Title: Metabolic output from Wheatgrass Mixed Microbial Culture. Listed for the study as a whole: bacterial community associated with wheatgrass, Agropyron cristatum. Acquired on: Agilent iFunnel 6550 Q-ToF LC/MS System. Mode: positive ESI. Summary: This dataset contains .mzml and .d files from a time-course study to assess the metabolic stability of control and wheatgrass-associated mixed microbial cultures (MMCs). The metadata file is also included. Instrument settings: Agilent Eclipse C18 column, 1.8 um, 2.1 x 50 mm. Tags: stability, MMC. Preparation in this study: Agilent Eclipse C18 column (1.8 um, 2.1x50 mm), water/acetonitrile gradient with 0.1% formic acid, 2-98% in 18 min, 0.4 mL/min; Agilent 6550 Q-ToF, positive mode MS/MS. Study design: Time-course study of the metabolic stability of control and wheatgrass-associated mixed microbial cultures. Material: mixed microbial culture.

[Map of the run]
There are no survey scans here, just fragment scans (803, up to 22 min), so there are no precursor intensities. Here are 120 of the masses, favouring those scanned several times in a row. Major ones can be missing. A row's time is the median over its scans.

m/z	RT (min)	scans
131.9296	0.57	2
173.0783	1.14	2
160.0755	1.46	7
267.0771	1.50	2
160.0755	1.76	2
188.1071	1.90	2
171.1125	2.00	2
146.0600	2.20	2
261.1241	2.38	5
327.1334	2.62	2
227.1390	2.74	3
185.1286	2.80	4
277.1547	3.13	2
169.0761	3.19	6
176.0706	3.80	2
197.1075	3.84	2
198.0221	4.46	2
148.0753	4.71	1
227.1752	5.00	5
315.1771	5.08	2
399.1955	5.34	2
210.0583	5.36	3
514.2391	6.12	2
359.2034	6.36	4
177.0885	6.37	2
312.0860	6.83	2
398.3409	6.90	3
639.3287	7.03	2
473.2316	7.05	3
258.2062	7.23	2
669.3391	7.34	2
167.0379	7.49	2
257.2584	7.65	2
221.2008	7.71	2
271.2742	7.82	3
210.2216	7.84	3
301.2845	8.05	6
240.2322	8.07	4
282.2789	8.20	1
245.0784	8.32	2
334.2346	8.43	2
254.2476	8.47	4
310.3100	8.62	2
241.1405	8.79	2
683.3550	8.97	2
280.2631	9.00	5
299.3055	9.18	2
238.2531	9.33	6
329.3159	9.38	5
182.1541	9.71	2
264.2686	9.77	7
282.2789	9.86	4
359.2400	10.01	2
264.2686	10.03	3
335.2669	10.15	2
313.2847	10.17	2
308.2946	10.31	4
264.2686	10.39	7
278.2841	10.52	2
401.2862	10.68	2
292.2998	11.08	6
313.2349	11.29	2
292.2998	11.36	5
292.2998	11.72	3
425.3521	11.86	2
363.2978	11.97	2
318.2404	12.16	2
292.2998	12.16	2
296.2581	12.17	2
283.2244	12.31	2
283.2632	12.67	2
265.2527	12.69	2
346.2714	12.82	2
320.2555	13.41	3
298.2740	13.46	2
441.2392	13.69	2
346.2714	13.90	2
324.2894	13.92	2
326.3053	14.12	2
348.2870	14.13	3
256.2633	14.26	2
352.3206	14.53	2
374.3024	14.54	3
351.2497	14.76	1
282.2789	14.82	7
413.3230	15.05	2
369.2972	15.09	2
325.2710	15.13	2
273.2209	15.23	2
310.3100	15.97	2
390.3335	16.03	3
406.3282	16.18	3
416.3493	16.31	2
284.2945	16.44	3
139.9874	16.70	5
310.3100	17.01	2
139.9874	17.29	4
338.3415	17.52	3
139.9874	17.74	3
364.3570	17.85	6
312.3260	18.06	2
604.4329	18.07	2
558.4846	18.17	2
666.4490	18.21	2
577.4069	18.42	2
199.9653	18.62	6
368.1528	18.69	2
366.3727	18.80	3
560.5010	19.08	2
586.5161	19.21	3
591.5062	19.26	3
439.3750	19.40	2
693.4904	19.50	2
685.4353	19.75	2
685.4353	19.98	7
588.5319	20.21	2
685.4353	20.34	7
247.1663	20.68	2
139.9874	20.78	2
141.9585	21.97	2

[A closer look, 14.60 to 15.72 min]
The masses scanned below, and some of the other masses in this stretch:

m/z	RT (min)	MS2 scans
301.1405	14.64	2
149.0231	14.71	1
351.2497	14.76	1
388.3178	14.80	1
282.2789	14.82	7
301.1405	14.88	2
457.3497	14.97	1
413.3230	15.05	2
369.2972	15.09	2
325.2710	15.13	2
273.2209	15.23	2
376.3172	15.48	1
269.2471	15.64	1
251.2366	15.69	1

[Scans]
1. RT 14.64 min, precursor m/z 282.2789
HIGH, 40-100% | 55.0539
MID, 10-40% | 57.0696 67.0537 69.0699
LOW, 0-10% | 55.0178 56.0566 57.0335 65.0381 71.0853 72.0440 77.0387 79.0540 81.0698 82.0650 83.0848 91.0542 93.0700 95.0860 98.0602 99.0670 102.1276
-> Composition C18H36NO+; not identified further. Likely class: Fatty Acyls.
Assigned peaks:
m/z 55.0178 C3H3O+
m/z 55.0539 C4H7+
m/z 57.0696 C4H9+
m/z 67.0537 C5H7+
m/z 69.0699 C5H9+
m/z 72.0440 C3H6NO+
m/z 77.0387 C6H5+
m/z 79.0540 C6H7+
m/z 81.0698 C6H9+
m/z 83.0848 C6H11+
m/z 91.0542 C7H7+
m/z 93.0700 C7H9+
m/z 98.0602 C5H8NO+

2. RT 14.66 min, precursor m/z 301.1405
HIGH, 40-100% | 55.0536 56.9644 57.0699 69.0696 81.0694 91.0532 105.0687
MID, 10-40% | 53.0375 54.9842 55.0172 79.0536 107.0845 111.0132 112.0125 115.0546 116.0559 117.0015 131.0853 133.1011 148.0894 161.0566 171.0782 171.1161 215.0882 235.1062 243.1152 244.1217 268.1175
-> Best ion formula, uncertain: C16H22NaO4+.
Assigned peaks:
m/z 53.0375 C4H5+
m/z 55.0172 C3H3O+
m/z 55.0536 C4H7+
m/z 57.0699 C4H9+
m/z 69.0696 C5H9+
m/z 79.0536 C6H7+
m/z 81.0694 C6H9+
m/z 91.0532 C7H7+
m/z 107.0845 C8H11+
m/z 115.0546 C9H7+
m/z 131.0853 C10H11+
m/z 133.1011 C10H13+
m/z 161.0566 C8H10NaO2+
m/z 171.0782 C10H12NaO+
m/z 171.1161 C13H15+

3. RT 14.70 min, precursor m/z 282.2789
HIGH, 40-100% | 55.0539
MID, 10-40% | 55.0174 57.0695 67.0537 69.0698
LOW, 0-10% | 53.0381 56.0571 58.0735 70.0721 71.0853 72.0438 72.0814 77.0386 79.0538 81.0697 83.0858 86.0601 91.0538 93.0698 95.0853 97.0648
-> Composition C18H36NO+; not identified further. Likely class: Fatty Acyls.
Assigned peaks:
m/z 55.0174 C3H3O+
m/z 55.0539 C4H7+
m/z 57.0695 C4H9+
m/z 67.0537 C5H7+
m/z 69.0698 C5H9+
m/z 79.0538 C6H7+
m/z 81.0697 C6H9+
m/z 91.0538 C7H7+
m/z 93.0698 C7H9+
m/z 95.0853 C7H11+

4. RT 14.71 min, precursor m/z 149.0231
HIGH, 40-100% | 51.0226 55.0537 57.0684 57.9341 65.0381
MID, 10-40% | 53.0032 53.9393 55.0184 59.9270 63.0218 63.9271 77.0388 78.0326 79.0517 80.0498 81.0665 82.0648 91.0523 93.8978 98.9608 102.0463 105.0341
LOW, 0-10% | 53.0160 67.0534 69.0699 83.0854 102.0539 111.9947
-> Composition C8H5O3+; not identified further. Much of the strong signal is not assigned to this ion.

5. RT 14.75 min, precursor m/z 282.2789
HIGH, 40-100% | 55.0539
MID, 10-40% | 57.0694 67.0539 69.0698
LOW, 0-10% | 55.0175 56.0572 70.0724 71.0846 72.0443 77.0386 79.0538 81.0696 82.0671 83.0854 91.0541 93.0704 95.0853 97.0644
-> Composition C18H36NO+; not identified further. Likely class: Fatty Acyls.
Assigned peaks:
m/z 55.0175 C3H3O+
m/z 55.0539 C4H7+
m/z 57.0694 C4H9+
m/z 67.0539 C5H7+
m/z 69.0698 C5H9+
m/z 77.0386 C6H5+
m/z 79.0538 C6H7+
m/z 81.0696 C6H9+
m/z 83.0854 C6H11+
m/z 91.0541 C7H7+
m/z 93.0704 C7H9+

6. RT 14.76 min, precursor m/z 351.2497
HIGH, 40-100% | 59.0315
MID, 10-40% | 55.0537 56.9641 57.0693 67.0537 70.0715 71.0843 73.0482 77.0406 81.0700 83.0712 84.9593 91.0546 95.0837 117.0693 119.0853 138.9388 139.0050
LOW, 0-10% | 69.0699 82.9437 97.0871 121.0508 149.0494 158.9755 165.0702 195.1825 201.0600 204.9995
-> Fragments with one fitting formula: 121.0508 C5H5N4+, 119.0853 C9H11+, 117.0693 C9H9+, 91.0546 C7H7+, 81.0700 C6H9+, 69.0699 C5H9+, 67.0537 C5H7+, 57.0693 C4H9+, 55.0537 C4H7+. Possible markers: 91.0546 (benzyl or tropylium).

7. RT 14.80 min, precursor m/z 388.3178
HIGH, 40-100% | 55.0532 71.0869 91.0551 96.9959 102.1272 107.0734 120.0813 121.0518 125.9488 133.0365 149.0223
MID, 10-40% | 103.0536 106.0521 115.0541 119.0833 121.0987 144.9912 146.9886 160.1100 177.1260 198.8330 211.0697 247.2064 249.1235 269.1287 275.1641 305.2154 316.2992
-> Fragments with one fitting formula: 120.0813 C8H10N+, 115.0541 C9H7+, 103.0536 C8H7+, 102.1272 C6H16N+. Possible markers: 120.0813 (phenylalanine immonium).

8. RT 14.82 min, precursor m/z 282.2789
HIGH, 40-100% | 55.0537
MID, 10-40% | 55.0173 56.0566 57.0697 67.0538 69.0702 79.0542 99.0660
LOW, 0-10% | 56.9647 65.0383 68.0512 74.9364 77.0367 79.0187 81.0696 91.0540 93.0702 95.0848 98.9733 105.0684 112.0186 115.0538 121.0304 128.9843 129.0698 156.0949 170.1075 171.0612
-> Composition C18H36NO+; not identified further. Likely class: Fatty Acyls.
Assigned peaks:
m/z 55.0173 C3H3O+
m/z 55.0537 C4H7+
m/z 57.0697 C4H9+
m/z 65.0383 C5H5+
m/z 67.0538 C5H7+
m/z 69.0702 C5H9+
m/z 79.0542 C6H7+
m/z 81.0696 C6H9+
m/z 91.0540 C7H7+
m/z 93.0702 C7H9+
m/z 95.0848 C7H11+

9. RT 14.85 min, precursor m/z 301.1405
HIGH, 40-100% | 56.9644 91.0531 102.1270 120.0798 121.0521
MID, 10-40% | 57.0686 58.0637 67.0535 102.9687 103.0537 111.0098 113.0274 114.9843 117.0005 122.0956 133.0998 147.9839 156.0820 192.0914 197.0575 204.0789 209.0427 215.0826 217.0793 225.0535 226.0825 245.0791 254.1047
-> Fragments with one fitting formula: 122.0956 C8H12N+, 103.0537 C8H7+, 102.1270 C6H16N+, 67.0535 C5H7+.

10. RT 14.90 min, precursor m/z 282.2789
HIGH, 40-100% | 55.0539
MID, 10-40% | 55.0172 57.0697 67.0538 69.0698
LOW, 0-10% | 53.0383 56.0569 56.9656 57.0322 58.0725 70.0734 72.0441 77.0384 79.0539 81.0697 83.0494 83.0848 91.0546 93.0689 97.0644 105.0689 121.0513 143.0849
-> Composition C18H36NO+; not identified further. Likely class: Fatty Acyls.
Assigned peaks:
m/z 55.0172 C3H3O+
m/z 55.0539 C4H7+
m/z 57.0697 C4H9+
m/z 67.0538 C5H7+
m/z 69.0698 C5H9+
m/z 77.0384 C6H5+
m/z 79.0539 C6H7+
m/z 81.0697 C6H9+
m/z 91.0546 C7H7+
m/z 93.0689 C7H9+
m/z 97.0644 C6H9O+

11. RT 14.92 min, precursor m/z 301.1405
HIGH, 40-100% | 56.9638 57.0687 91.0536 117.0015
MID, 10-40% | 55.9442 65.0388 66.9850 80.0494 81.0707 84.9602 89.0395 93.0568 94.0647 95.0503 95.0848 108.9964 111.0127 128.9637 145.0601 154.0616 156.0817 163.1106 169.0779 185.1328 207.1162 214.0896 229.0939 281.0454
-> Fragments with one fitting formula: 145.0601 C5H9N2O3+, 95.0848 C7H11+, 94.0647 C6H8N+, 91.0536 C7H7+, 80.0494 C5H6N+, 65.0388 C5H5+. Possible markers: 91.0536 (benzyl or tropylium).

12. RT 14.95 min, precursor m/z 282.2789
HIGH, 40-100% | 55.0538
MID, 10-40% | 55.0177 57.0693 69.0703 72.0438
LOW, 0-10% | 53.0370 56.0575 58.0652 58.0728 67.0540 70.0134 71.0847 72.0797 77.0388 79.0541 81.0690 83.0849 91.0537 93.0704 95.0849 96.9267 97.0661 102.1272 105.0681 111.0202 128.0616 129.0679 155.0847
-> C18H36NO+; most likely C18H35NO as [M+H]+. No structure assigned. Likely class: Fatty Acyls.
Assigned peaks:
m/z 55.0177 C3H3O+
m/z 55.0538 C4H7+
m/z 57.0693 C4H9+
m/z 67.0540 C5H7+
m/z 69.0703 C5H9+
m/z 72.0438 C3H6NO+
m/z 79.0541 C6H7+
m/z 81.0690 C6H9+
m/z 83.0849 C6H11+
m/z 91.0537 C7H7+
m/z 93.0704 C7H9+
m/z 95.0849 C7H11+
m/z 102.1272 C6H16N+

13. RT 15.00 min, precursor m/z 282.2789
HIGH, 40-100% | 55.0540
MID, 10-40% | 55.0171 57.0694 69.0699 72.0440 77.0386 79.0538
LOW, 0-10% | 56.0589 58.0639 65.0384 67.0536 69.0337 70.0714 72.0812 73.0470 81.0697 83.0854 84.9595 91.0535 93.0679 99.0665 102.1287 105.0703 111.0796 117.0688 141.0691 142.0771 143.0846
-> C18H36NO+; most likely C18H35NO as [M+H]+. No structure assigned. Likely class: Fatty Acyls.
Assigned peaks:
m/z 55.0171 C3H3O+
m/z 55.0540 C4H7+
m/z 57.0694 C4H9+
m/z 65.0384 C5H5+
m/z 67.0536 C5H7+
m/z 69.0699 C5H9+
m/z 72.0440 C3H6NO+
m/z 77.0386 C6H5+
m/z 79.0538 C6H7+
m/z 81.0697 C6H9+
m/z 91.0535 C7H7+

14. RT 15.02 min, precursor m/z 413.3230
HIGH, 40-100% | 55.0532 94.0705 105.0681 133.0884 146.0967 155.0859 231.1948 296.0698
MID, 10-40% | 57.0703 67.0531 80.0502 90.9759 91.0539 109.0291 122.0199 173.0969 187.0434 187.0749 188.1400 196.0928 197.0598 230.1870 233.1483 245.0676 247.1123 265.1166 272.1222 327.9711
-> Fragments with one fitting formula: 155.0859 C12H11+, 146.0967 C10H12N+, 91.0539 C7H7+, 57.0703 C4H9+. Possible markers: 91.0539 (benzyl or tropylium).

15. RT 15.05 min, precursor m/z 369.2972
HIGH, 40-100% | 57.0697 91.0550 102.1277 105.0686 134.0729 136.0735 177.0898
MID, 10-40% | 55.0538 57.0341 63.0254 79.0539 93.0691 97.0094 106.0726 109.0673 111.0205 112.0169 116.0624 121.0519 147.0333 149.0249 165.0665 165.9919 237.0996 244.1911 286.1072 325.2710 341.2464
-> Fragments with one fitting formula: 102.1277 C6H16N+, 93.0691 C7H9+, 79.0539 C6H7+, 57.0697 C4H9+, 57.0341 C3H5O+, 55.0538 C4H7+.

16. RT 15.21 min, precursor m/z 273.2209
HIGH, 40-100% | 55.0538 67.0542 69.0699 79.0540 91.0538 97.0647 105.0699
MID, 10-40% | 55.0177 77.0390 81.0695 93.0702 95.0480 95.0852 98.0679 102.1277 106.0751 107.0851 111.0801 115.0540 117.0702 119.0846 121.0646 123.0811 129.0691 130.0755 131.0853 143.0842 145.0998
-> C19H29O+; most likely C19H28O as [M+H]+. No structure assigned.
Assigned peaks:
m/z 55.0177 C3H3O+
m/z 55.0538 C4H7+
m/z 67.0542 C5H7+
m/z 69.0699 C5H9+
m/z 77.0390 C6H5+
m/z 79.0540 C6H7+
m/z 81.0695 C6H9+
m/z 91.0538 C7H7+
m/z 93.0702 C7H9+
m/z 95.0480 C6H7O+
m/z 95.0852 C7H11+
m/z 97.0647 C6H9O+
m/z 105.0699 C8H9+
m/z 107.0851 C8H11+
m/z 111.0801 C7H11O+
m/z 115.0540 C9H7+
m/z 117.0702 C9H9+
m/z 119.0846 C9H11+
m/z 121.0646 C8H9O+
m/z 123.0811 C8H11O+
m/z 129.0691 C10H9+
m/z 131.0853 C10H11+

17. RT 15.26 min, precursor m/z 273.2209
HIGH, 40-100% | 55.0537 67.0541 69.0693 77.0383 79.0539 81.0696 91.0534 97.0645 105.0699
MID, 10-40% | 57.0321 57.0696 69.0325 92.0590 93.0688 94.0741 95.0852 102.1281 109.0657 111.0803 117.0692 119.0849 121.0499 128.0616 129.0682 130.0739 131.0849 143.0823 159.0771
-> C19H29O+; most likely C19H28O as [M+H]+. No structure assigned.
Assigned peaks:
m/z 55.0537 C4H7+
m/z 57.0696 C4H9+
m/z 67.0541 C5H7+
m/z 69.0325 C4H5O+
m/z 69.0693 C5H9+
m/z 77.0383 C6H5+
m/z 79.0539 C6H7+
m/z 81.0696 C6H9+
m/z 91.0534 C7H7+
m/z 93.0688 C7H9+
m/z 95.0852 C7H11+
m/z 97.0645 C6H9O+
m/z 105.0699 C8H9+
m/z 111.0803 C7H11O+
m/z 117.0692 C9H9+
m/z 119.0849 C9H11+
m/z 128.0616 C10H8+•
m/z 131.0849 C10H11+

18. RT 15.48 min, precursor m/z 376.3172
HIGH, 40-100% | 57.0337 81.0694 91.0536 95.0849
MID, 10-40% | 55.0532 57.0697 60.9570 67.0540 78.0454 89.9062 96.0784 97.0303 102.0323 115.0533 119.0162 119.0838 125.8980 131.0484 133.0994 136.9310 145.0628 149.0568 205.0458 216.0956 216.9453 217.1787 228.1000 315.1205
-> Fragments with one fitting formula: 115.0533 C9H7+, 95.0849 C7H11+, 91.0536 C7H7+, 81.0694 C6H9+, 67.0540 C5H7+, 57.0697 C4H9+, 57.0337 C3H5O+. Possible markers: 91.0536 (benzyl or tropylium). Tentative formulas, best first: C19H42N3O4+ 0.14.

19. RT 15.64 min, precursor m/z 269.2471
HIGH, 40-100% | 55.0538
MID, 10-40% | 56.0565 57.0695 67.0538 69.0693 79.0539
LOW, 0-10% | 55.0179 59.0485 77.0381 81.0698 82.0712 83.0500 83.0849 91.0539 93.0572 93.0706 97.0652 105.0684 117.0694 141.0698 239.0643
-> C17H33O2+; most likely C17H32O2 as [M+H]+. No structure assigned.
Assigned peaks:
m/z 55.0179 C3H3O+
m/z 55.0538 C4H7+
m/z 57.0695 C4H9+
m/z 59.0485 C3H7O+
m/z 67.0538 C5H7+
m/z 69.0693 C5H9+
m/z 79.0539 C6H7+
m/z 81.0698 C6H9+
m/z 91.0539 C7H7+
m/z 93.0706 C7H9+

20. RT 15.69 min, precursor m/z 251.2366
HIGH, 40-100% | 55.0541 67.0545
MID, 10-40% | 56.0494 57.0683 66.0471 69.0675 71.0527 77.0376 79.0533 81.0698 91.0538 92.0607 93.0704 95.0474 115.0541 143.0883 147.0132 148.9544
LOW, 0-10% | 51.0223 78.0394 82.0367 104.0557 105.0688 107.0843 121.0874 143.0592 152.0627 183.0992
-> Elutes with scan 19, and the two masses fit one molecule, C17H32O2, as [M+H]+ there and [M+H-H2O]+ here. The ion is then C17H31O+.
Ranked candidates for C17H30O [M+H]+:
3R,4S-epoxy-6Z,9Z-heptadecadiene, CCCCCCCC=CCC=CCC1OC1CC (12%)
something else (88%)
Assigned peaks:
m/z 51.0223 C4H3+
m/z 55.0541 C4H7+
m/z 67.0545 C5H7+
m/z 77.0376 C6H5+
m/z 79.0533 C6H7+
m/z 81.0698 C6H9+
m/z 91.0538 C7H7+
m/z 93.0704 C7H9+
m/z 105.0688 C8H9+

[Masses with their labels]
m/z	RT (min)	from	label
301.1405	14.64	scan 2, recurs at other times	tentatively C16H22NaO4+ (perhaps background, or a peak's tail)
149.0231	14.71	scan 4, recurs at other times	probably C8H5O3+ (the spectrum may be mixed) (perhaps background, or a peak's tail)
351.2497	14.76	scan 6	unlabelled
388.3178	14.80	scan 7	unlabelled
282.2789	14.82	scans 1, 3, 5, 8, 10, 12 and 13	probably C18H35NO [M+H]+
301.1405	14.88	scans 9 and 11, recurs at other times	unlabelled (perhaps background, or a peak's tail)
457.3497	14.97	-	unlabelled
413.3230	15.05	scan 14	unlabelled
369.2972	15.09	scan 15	unlabelled
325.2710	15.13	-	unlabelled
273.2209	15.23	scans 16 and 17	probably C19H28O [M+H]+
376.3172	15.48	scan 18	unlabelled
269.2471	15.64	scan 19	probably C17H32O2 [M+H]+
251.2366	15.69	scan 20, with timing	probably [M+H-H2O]+ of the molecule that gives 269.2471 (C17H32O2)

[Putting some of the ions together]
- At 15.64 min, 2 masses probably come from one molecule, C17H32O2: 269.2471 [M+H]+ and 251.2366 [M+H-H2O]+.